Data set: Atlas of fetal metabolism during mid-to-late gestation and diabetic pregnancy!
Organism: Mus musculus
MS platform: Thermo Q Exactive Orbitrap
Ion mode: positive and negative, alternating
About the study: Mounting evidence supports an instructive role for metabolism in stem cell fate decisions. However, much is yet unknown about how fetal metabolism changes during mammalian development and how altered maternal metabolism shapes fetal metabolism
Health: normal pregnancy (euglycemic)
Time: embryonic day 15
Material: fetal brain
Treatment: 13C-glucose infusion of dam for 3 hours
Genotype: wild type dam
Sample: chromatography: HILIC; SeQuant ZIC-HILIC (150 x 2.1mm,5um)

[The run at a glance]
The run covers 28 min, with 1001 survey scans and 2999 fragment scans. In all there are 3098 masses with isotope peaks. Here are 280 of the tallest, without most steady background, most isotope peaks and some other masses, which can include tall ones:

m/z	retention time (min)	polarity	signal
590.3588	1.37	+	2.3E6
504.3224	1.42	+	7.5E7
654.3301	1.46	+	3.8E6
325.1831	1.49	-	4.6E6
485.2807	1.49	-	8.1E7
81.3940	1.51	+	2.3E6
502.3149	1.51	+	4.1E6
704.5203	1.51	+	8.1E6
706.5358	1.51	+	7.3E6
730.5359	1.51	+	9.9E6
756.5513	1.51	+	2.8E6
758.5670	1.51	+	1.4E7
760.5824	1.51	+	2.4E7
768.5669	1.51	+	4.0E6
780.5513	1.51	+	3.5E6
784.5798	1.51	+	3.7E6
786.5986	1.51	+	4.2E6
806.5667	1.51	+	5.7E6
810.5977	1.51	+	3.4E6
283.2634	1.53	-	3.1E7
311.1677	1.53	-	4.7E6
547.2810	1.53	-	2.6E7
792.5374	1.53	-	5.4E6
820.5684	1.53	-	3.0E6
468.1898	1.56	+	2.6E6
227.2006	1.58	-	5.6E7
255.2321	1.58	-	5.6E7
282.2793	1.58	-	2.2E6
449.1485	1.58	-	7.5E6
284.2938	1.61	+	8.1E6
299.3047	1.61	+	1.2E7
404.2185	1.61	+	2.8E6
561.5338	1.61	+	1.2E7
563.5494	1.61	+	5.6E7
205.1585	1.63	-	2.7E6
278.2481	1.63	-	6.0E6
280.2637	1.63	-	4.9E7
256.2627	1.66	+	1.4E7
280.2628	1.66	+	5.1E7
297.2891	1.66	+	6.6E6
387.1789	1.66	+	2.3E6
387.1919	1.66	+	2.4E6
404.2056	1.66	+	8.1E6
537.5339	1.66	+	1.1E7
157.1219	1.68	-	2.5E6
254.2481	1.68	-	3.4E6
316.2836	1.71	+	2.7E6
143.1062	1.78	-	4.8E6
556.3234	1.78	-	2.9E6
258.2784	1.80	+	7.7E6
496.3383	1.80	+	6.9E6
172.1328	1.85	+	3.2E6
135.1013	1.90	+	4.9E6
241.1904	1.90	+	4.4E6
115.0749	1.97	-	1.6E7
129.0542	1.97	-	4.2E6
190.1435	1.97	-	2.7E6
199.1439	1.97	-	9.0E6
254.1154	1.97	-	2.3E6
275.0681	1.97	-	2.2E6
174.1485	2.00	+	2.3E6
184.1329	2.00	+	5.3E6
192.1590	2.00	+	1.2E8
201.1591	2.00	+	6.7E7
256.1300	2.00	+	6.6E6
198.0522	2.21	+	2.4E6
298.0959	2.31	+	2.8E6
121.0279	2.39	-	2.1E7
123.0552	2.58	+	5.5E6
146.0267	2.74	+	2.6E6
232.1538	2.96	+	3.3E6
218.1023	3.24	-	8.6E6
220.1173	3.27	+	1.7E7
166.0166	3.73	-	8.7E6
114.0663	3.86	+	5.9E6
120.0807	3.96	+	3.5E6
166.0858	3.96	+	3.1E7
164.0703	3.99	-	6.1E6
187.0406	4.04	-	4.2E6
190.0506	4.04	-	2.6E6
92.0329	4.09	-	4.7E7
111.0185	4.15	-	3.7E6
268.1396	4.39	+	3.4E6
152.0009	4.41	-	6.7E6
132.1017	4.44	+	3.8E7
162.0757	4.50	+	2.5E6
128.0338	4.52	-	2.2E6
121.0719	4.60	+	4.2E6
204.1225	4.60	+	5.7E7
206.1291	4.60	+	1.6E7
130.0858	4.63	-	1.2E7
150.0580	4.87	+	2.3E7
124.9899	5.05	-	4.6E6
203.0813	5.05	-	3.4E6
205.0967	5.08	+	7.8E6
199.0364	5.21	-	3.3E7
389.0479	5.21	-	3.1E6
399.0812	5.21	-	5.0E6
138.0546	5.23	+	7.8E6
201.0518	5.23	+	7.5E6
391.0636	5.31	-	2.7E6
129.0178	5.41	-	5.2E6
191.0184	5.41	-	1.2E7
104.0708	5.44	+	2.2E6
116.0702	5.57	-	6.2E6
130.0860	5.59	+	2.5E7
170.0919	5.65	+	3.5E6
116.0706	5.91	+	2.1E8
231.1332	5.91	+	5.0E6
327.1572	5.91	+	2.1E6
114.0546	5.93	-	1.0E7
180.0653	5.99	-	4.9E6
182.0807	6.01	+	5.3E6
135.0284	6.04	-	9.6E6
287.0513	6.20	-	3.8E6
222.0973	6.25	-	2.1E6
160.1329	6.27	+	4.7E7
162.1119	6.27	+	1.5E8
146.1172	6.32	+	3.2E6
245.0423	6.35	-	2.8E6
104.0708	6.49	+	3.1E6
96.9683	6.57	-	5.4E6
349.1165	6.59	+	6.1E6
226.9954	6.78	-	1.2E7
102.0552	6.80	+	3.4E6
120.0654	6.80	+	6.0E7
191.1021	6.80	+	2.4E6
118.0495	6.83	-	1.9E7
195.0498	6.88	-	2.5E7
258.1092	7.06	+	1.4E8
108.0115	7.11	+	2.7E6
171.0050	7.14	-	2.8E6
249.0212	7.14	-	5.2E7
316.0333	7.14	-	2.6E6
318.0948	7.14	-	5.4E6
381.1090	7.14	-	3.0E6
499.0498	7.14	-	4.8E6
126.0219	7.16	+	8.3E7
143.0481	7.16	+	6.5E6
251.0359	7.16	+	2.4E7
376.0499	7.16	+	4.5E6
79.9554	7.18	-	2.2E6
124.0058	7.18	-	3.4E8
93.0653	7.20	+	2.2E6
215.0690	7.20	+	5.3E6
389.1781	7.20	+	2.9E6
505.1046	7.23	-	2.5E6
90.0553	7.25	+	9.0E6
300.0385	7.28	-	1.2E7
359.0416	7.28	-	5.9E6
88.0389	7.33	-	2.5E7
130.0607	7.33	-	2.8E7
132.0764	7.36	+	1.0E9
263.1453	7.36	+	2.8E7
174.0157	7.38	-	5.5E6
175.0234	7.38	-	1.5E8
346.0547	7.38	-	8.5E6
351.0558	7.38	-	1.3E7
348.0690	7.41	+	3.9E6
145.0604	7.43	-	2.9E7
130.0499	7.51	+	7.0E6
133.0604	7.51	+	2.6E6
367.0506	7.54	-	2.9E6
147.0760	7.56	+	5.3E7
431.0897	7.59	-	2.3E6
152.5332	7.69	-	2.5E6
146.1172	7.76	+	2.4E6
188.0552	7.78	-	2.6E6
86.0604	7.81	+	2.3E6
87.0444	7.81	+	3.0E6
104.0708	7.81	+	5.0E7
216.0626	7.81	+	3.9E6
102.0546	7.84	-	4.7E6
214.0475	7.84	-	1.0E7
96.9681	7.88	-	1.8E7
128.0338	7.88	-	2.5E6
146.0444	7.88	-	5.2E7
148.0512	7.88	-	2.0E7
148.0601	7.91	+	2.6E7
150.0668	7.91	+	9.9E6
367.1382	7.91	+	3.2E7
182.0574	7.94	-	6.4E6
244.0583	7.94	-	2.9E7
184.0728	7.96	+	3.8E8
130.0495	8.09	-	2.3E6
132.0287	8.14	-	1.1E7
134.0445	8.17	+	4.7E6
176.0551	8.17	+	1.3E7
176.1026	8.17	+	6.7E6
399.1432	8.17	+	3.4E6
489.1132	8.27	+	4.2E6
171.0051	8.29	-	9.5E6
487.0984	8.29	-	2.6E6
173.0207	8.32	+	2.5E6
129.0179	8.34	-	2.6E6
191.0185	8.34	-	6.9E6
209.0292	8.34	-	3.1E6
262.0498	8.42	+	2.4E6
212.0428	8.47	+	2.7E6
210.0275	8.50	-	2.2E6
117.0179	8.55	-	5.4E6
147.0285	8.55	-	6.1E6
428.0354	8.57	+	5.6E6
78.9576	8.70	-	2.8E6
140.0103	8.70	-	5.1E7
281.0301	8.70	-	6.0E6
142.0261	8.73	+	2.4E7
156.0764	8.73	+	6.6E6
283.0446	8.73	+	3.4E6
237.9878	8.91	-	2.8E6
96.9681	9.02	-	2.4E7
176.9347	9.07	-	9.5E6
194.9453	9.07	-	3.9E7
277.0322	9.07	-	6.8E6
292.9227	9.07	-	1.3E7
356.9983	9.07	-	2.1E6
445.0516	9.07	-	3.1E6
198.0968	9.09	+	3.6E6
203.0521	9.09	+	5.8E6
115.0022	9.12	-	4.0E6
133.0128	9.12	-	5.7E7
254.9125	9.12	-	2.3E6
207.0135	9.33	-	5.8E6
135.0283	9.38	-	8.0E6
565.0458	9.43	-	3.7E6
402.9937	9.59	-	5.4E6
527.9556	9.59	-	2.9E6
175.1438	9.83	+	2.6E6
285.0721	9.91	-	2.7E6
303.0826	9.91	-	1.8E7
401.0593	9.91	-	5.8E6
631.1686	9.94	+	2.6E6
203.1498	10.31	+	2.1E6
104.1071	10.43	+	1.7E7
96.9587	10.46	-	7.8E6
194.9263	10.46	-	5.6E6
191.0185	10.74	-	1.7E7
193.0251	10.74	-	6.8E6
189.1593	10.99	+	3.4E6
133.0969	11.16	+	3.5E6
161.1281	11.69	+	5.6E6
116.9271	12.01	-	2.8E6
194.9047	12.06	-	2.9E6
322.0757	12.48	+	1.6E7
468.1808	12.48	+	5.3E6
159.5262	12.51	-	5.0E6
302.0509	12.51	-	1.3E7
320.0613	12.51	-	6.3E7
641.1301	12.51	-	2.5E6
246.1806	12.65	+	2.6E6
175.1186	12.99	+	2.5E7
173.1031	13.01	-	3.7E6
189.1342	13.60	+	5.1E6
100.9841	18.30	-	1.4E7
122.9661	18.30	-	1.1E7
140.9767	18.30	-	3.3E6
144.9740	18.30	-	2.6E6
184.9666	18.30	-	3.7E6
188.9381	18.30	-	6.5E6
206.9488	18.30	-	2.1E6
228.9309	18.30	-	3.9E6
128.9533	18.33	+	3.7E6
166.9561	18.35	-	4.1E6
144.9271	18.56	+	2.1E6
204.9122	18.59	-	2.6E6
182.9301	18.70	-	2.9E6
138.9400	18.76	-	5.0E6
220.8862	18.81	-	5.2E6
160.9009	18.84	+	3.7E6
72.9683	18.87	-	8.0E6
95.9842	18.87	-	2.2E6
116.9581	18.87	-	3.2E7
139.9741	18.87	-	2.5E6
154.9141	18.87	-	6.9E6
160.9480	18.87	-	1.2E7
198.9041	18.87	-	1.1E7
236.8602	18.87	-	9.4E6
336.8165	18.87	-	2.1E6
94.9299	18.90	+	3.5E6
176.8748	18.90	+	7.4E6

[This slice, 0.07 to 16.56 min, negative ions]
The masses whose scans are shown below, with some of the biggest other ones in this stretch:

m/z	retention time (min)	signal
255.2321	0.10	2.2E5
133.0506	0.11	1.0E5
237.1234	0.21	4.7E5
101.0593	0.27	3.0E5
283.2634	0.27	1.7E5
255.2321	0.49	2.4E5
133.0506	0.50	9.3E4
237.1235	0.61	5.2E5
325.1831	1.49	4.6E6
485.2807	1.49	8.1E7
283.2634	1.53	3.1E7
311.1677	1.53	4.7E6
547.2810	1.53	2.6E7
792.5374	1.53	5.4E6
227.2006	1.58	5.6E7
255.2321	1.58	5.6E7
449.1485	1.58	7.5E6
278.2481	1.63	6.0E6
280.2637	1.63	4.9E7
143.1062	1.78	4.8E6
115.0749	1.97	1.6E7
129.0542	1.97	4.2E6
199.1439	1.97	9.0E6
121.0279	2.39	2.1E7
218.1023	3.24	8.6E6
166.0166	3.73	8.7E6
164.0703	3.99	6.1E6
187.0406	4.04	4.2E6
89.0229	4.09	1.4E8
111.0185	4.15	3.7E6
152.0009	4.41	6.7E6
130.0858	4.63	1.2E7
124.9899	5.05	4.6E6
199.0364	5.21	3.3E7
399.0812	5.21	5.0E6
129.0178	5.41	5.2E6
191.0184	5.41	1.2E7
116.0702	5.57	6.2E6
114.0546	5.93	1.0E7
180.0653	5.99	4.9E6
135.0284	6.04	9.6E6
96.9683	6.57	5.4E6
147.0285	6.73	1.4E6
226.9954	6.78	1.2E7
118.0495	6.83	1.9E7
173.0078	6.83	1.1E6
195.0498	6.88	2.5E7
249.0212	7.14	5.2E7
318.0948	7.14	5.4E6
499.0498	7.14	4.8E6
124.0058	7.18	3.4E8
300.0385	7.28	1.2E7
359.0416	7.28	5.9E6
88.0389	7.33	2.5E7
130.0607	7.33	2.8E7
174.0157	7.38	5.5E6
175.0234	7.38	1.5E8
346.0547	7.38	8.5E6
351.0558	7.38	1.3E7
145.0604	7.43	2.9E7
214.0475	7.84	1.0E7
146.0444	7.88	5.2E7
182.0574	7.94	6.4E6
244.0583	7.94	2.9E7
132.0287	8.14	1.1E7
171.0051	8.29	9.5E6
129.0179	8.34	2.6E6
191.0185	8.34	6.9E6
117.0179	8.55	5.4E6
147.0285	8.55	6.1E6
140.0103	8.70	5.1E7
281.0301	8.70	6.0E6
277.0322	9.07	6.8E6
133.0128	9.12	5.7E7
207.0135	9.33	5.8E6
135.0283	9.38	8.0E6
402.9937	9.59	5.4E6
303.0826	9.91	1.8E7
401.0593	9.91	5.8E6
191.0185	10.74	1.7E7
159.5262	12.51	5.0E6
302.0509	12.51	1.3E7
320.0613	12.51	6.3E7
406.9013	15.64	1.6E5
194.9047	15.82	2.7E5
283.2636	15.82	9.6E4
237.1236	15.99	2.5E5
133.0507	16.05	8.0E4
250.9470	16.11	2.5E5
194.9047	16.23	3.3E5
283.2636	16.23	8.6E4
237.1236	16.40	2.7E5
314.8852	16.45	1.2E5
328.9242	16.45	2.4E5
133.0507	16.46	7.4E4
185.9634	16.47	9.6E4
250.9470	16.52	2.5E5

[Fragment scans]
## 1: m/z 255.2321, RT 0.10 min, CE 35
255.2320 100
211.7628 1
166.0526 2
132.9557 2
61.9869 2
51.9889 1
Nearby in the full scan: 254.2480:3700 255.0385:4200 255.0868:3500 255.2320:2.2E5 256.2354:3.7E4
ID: Tentative composition C16H31O2-.

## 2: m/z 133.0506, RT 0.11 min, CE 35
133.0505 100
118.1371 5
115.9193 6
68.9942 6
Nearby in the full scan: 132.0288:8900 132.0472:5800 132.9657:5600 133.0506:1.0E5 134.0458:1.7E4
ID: Tentative composition C5H9O4-.

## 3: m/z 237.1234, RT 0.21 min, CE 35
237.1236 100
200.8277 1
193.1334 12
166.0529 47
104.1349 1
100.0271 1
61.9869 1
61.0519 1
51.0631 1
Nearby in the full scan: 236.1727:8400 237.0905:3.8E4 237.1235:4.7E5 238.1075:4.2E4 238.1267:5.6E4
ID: Tentative composition C12H17N2O3-. A better scan would help confirm this.

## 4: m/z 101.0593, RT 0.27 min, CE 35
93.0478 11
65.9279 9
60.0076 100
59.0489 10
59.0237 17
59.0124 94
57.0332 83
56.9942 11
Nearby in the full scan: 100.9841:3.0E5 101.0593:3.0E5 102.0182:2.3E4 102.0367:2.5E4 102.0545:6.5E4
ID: Mass differences fit C3H6 to 59.0124. No formula scored well. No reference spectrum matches. The spectrum may be mixed.

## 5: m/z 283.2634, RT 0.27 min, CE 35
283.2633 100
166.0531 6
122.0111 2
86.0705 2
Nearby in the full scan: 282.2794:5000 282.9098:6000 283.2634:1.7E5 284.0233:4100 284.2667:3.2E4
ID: Ion formula C18H35O2-; adduct and structure open.

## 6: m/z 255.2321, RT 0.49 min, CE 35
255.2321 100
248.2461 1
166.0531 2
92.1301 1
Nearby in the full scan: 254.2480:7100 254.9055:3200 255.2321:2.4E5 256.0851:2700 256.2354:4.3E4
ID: Ion formula C16H31O2-; adduct and structure open.

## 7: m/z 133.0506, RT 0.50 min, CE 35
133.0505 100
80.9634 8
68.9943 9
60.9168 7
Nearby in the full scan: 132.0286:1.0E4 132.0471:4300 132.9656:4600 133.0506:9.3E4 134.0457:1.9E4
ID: Ion formula C5H9O4-; adduct and structure open. A better scan would help confirm this.

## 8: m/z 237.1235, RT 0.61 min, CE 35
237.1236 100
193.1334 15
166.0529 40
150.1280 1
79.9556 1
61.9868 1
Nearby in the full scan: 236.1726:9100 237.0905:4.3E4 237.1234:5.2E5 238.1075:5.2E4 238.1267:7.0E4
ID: Tentative composition C12H17N2O3-.

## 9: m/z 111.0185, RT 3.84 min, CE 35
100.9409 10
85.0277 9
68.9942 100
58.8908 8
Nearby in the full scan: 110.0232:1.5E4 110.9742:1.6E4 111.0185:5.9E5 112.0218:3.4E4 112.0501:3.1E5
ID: Likely inorganic or metal-containing ion. A better scan would help confirm this. Confidence 0.78.

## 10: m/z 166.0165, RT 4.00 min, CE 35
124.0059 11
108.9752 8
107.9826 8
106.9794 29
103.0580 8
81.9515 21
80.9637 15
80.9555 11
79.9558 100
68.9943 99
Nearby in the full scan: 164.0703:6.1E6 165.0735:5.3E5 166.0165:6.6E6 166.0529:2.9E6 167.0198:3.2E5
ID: Likely inorganic or metal-containing ion. Confidence 0.80.

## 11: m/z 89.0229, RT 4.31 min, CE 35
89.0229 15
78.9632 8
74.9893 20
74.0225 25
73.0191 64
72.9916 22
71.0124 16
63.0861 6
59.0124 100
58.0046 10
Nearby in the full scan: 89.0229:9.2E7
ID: Mass differences fit H2O to 71.0124, CH2O to 59.0124. No formula scored well. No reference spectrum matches.

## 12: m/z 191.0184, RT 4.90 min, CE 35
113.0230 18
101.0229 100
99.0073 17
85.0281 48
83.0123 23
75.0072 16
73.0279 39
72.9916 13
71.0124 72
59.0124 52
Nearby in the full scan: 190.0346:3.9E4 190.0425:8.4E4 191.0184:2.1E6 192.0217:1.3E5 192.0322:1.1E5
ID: Ion formula C6H7O7-; adduct and structure open. A better scan would help confirm this.

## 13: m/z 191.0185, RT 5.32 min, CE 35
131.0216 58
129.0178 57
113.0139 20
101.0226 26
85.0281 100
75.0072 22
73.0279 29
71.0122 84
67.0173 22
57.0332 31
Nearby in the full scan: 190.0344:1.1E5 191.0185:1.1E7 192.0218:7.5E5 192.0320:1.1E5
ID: Tentative composition C6H7O7-. A better scan would help confirm this. Some main peaks are unassigned, so the spectrum may be mixed.

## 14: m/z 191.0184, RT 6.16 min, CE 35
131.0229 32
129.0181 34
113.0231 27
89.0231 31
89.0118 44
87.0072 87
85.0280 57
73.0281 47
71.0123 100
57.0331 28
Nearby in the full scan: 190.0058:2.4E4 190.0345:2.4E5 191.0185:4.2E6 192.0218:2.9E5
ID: Ion formula C6H7O7-; adduct and structure open. A better scan would help confirm this. Some main peaks are unassigned, so the spectrum may be mixed.

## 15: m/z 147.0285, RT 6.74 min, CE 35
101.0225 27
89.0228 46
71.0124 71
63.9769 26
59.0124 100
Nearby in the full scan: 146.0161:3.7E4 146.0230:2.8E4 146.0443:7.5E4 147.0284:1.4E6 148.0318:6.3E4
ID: Tentative composition C5H7O5-.

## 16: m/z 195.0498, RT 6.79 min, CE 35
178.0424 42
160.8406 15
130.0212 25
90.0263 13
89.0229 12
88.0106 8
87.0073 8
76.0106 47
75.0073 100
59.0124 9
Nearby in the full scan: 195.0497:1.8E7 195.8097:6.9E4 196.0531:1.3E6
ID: Ion formula C6H11O7-; adduct and structure open. A better scan would help confirm this. Some main peaks are unassigned, so the spectrum may be mixed.

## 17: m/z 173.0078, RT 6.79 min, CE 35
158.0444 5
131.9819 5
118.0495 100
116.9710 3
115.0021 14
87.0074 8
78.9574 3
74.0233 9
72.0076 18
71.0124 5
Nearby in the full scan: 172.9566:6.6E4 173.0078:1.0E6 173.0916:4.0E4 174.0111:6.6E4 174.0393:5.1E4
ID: Ion formula C6H5O6-; adduct and structure open. A better scan would help confirm this. Some main peaks are unassigned, so the spectrum may be mixed.

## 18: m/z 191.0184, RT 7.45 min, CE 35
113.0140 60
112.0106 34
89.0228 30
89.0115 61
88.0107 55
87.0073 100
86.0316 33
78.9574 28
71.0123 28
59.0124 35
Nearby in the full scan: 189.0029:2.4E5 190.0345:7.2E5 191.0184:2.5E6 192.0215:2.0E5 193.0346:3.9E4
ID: Tentative composition C6H7O7-. Some main peaks are unassigned, so the spectrum may be mixed.

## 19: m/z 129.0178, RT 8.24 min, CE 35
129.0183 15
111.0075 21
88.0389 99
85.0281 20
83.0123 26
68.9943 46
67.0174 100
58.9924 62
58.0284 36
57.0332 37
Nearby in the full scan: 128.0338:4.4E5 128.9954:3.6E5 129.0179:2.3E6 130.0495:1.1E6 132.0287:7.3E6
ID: Mass differences fit H2O to 111.0075, CO2 to 85.0281, CH2O2 to 83.0123. No formula scored well. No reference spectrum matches.

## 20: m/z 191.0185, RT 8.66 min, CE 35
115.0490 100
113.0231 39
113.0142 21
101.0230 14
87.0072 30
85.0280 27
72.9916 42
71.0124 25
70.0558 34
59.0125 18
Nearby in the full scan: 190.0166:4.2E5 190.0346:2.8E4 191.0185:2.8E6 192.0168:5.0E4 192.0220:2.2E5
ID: Tentative composition C6H7O7-. Some main peaks are unassigned, so the spectrum may be mixed.

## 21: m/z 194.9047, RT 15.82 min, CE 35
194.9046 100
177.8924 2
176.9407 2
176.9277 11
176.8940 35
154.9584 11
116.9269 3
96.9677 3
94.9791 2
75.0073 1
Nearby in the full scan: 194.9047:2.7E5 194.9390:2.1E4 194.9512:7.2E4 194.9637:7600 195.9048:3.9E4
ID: Likely inorganic or metal-containing ion. Confidence 0.80.

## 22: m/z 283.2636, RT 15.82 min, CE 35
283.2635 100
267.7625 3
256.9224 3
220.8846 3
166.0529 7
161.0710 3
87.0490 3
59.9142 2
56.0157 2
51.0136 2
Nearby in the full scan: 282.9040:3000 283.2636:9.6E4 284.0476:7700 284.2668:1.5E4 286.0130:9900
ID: Ion C18H35O2-, likely [M-H]- of C18H36O2; structure open.

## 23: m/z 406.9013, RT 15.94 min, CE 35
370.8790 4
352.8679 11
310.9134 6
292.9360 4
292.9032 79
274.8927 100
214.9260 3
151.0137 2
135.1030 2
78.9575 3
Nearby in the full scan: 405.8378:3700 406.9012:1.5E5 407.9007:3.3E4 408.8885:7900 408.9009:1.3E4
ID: Likely inorganic or metal-containing ion. Confidence 0.80.

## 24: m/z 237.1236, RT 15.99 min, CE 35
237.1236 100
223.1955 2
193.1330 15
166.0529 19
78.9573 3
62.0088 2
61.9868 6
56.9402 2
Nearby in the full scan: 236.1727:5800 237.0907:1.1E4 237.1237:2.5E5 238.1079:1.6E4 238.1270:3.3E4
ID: Tentative composition C12H17N2O3-. A better scan would help confirm this.

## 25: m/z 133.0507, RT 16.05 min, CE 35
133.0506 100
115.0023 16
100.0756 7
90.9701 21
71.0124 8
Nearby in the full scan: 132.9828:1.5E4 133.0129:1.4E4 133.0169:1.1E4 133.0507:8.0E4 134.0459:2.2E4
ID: Tentative composition C5H9O4-. A better scan would help confirm this.

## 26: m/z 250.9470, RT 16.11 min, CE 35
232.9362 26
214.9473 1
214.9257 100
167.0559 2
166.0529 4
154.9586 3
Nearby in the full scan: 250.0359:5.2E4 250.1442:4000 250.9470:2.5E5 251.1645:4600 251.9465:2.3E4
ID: Likely inorganic or metal-containing ion. Confidence 0.80.

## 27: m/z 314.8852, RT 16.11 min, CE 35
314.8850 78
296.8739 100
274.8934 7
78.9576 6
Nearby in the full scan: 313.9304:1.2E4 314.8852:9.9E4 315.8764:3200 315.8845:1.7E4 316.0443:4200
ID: Likely inorganic or metal-containing ion. A better scan would help confirm this. Confidence 0.78.

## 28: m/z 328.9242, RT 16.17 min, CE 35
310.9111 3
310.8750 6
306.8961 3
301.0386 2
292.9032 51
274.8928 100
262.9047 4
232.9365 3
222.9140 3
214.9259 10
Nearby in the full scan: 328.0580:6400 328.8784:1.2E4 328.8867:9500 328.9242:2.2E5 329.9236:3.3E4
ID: Likely inorganic or metal-containing ion. Confidence 0.80.

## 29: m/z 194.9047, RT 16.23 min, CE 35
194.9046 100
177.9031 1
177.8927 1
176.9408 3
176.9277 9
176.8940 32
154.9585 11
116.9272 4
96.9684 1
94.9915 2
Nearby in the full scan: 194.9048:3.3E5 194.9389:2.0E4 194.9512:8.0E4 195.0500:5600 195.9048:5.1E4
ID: Likely inorganic or metal-containing ion. Confidence 0.80.

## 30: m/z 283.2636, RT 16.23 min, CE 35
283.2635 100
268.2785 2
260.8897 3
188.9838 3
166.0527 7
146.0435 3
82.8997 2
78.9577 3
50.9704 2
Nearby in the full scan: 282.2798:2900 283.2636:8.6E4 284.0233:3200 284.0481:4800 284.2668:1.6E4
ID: Tentative composition C18H35O2-.

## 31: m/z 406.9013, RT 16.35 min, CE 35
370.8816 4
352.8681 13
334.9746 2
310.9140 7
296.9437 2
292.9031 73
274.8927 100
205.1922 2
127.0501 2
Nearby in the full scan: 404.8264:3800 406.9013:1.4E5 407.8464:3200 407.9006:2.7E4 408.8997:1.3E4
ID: Likely inorganic or metal-containing ion. Confidence 0.80.

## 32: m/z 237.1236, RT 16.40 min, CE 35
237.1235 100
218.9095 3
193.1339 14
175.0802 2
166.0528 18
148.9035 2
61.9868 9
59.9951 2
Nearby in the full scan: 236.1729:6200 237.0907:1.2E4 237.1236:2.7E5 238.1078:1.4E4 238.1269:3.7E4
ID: Tentative composition C12H17N2O3-. A better scan would help confirm this.

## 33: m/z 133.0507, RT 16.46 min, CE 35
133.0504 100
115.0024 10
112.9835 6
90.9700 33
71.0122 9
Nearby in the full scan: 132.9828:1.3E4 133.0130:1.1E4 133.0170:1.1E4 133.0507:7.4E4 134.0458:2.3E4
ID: Tentative composition C5H9O4-. A better scan would help confirm this.

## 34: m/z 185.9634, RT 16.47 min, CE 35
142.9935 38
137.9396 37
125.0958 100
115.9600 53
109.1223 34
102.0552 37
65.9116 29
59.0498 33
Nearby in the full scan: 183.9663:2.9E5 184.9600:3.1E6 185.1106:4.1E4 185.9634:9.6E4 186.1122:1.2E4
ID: Likely inorganic or metal-containing ion. A better scan would help confirm this. Confidence 0.78.

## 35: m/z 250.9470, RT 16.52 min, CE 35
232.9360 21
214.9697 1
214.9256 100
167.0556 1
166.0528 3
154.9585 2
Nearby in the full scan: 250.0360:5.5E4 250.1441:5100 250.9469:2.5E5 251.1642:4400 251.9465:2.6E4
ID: Likely inorganic or metal-containing ion. Confidence 0.80.

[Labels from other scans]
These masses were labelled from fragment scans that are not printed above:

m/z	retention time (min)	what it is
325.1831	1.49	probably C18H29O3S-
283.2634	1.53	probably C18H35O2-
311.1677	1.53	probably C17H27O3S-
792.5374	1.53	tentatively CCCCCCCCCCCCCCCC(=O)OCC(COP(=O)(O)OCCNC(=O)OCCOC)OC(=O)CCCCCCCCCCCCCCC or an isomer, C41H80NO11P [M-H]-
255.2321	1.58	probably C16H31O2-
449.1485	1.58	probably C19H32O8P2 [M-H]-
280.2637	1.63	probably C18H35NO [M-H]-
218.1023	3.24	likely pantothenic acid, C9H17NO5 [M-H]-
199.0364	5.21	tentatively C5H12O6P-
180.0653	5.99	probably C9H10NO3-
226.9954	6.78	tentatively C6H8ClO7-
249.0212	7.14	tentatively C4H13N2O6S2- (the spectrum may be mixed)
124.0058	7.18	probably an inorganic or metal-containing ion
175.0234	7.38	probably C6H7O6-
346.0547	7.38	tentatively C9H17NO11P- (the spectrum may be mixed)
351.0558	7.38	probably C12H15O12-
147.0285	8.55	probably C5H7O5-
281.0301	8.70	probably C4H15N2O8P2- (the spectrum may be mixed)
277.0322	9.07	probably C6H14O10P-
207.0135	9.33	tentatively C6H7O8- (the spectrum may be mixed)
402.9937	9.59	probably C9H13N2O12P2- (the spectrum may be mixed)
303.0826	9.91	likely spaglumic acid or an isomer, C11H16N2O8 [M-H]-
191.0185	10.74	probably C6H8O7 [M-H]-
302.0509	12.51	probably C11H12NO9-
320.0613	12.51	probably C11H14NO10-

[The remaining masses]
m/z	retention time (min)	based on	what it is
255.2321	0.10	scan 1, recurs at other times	tentatively C16H31O2- (perhaps background, or a peak's tail)
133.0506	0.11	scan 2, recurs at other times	tentatively C5H9O4- (perhaps background, or a peak's tail)
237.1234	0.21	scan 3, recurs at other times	tentatively C12H17N2O3- (perhaps background, or a peak's tail)
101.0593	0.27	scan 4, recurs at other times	unlabelled (perhaps background, or a peak's tail)
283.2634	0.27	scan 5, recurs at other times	probably C18H35O2- (perhaps background, or a peak's tail)
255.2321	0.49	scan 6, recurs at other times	probably C16H31O2- (perhaps background, or a peak's tail)
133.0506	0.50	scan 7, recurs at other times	probably C5H9O4- (perhaps background, or a peak's tail)
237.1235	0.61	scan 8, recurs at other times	tentatively C12H17N2O3- (perhaps background, or a peak's tail)
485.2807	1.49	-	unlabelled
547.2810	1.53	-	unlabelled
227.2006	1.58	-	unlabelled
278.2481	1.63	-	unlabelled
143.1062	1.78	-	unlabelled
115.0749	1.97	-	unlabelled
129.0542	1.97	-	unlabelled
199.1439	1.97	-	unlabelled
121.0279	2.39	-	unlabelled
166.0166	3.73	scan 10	probably an inorganic or metal-containing ion
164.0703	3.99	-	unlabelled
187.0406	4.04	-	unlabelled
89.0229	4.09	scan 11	unlabelled
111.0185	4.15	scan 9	probably an inorganic or metal-containing ion
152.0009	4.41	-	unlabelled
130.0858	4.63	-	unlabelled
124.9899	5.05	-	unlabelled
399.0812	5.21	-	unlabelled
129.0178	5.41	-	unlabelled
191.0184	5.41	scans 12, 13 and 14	probably C6H7O7-
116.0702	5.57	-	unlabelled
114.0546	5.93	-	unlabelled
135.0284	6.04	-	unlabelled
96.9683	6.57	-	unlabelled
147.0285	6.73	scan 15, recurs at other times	tentatively C5H7O5- (perhaps background, or a peak's tail)
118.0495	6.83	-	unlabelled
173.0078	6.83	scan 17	probably C6H5O6- (the spectrum may be mixed)
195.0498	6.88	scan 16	probably C6H11O7- (the spectrum may be mixed)
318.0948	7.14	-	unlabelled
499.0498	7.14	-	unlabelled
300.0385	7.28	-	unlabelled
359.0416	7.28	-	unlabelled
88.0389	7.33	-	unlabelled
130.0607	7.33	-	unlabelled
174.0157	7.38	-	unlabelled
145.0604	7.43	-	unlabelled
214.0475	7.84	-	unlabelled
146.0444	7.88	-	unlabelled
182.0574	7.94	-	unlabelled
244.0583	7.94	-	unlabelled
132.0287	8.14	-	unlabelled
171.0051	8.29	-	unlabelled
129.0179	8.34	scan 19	unlabelled
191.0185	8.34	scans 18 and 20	tentatively C6H7O7- (the spectrum may be mixed)
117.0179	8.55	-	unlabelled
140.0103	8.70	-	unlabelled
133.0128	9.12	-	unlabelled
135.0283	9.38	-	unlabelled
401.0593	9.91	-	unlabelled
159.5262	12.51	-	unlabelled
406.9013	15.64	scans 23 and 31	probably an inorganic or metal-containing ion
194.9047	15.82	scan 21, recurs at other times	probably an inorganic or metal-containing ion (perhaps background, or a peak's tail)
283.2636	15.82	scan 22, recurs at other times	probably C18H36O2 [M-H]- (perhaps background, or a peak's tail)
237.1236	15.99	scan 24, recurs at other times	tentatively C12H17N2O3- (perhaps background, or a peak's tail)
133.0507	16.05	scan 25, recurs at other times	tentatively C5H9O4- (perhaps background, or a peak's tail)
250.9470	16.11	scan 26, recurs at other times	probably an inorganic or metal-containing ion (perhaps background, or a peak's tail)
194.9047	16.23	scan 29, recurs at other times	probably an inorganic or metal-containing ion (perhaps background, or a peak's tail)
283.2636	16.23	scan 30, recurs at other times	tentatively C18H35O2- (perhaps background, or a peak's tail)
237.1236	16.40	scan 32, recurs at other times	tentatively C12H17N2O3- (perhaps background, or a peak's tail)
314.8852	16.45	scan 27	probably an inorganic or metal-containing ion
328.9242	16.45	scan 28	probably an inorganic or metal-containing ion
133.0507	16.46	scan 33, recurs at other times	tentatively C5H9O4- (perhaps background, or a peak's tail)
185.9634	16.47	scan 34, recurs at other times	probably an inorganic or metal-containing ion (perhaps background, or a peak's tail)
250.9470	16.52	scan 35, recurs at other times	probably an inorganic or metal-containing ion (perhaps background, or a peak's tail)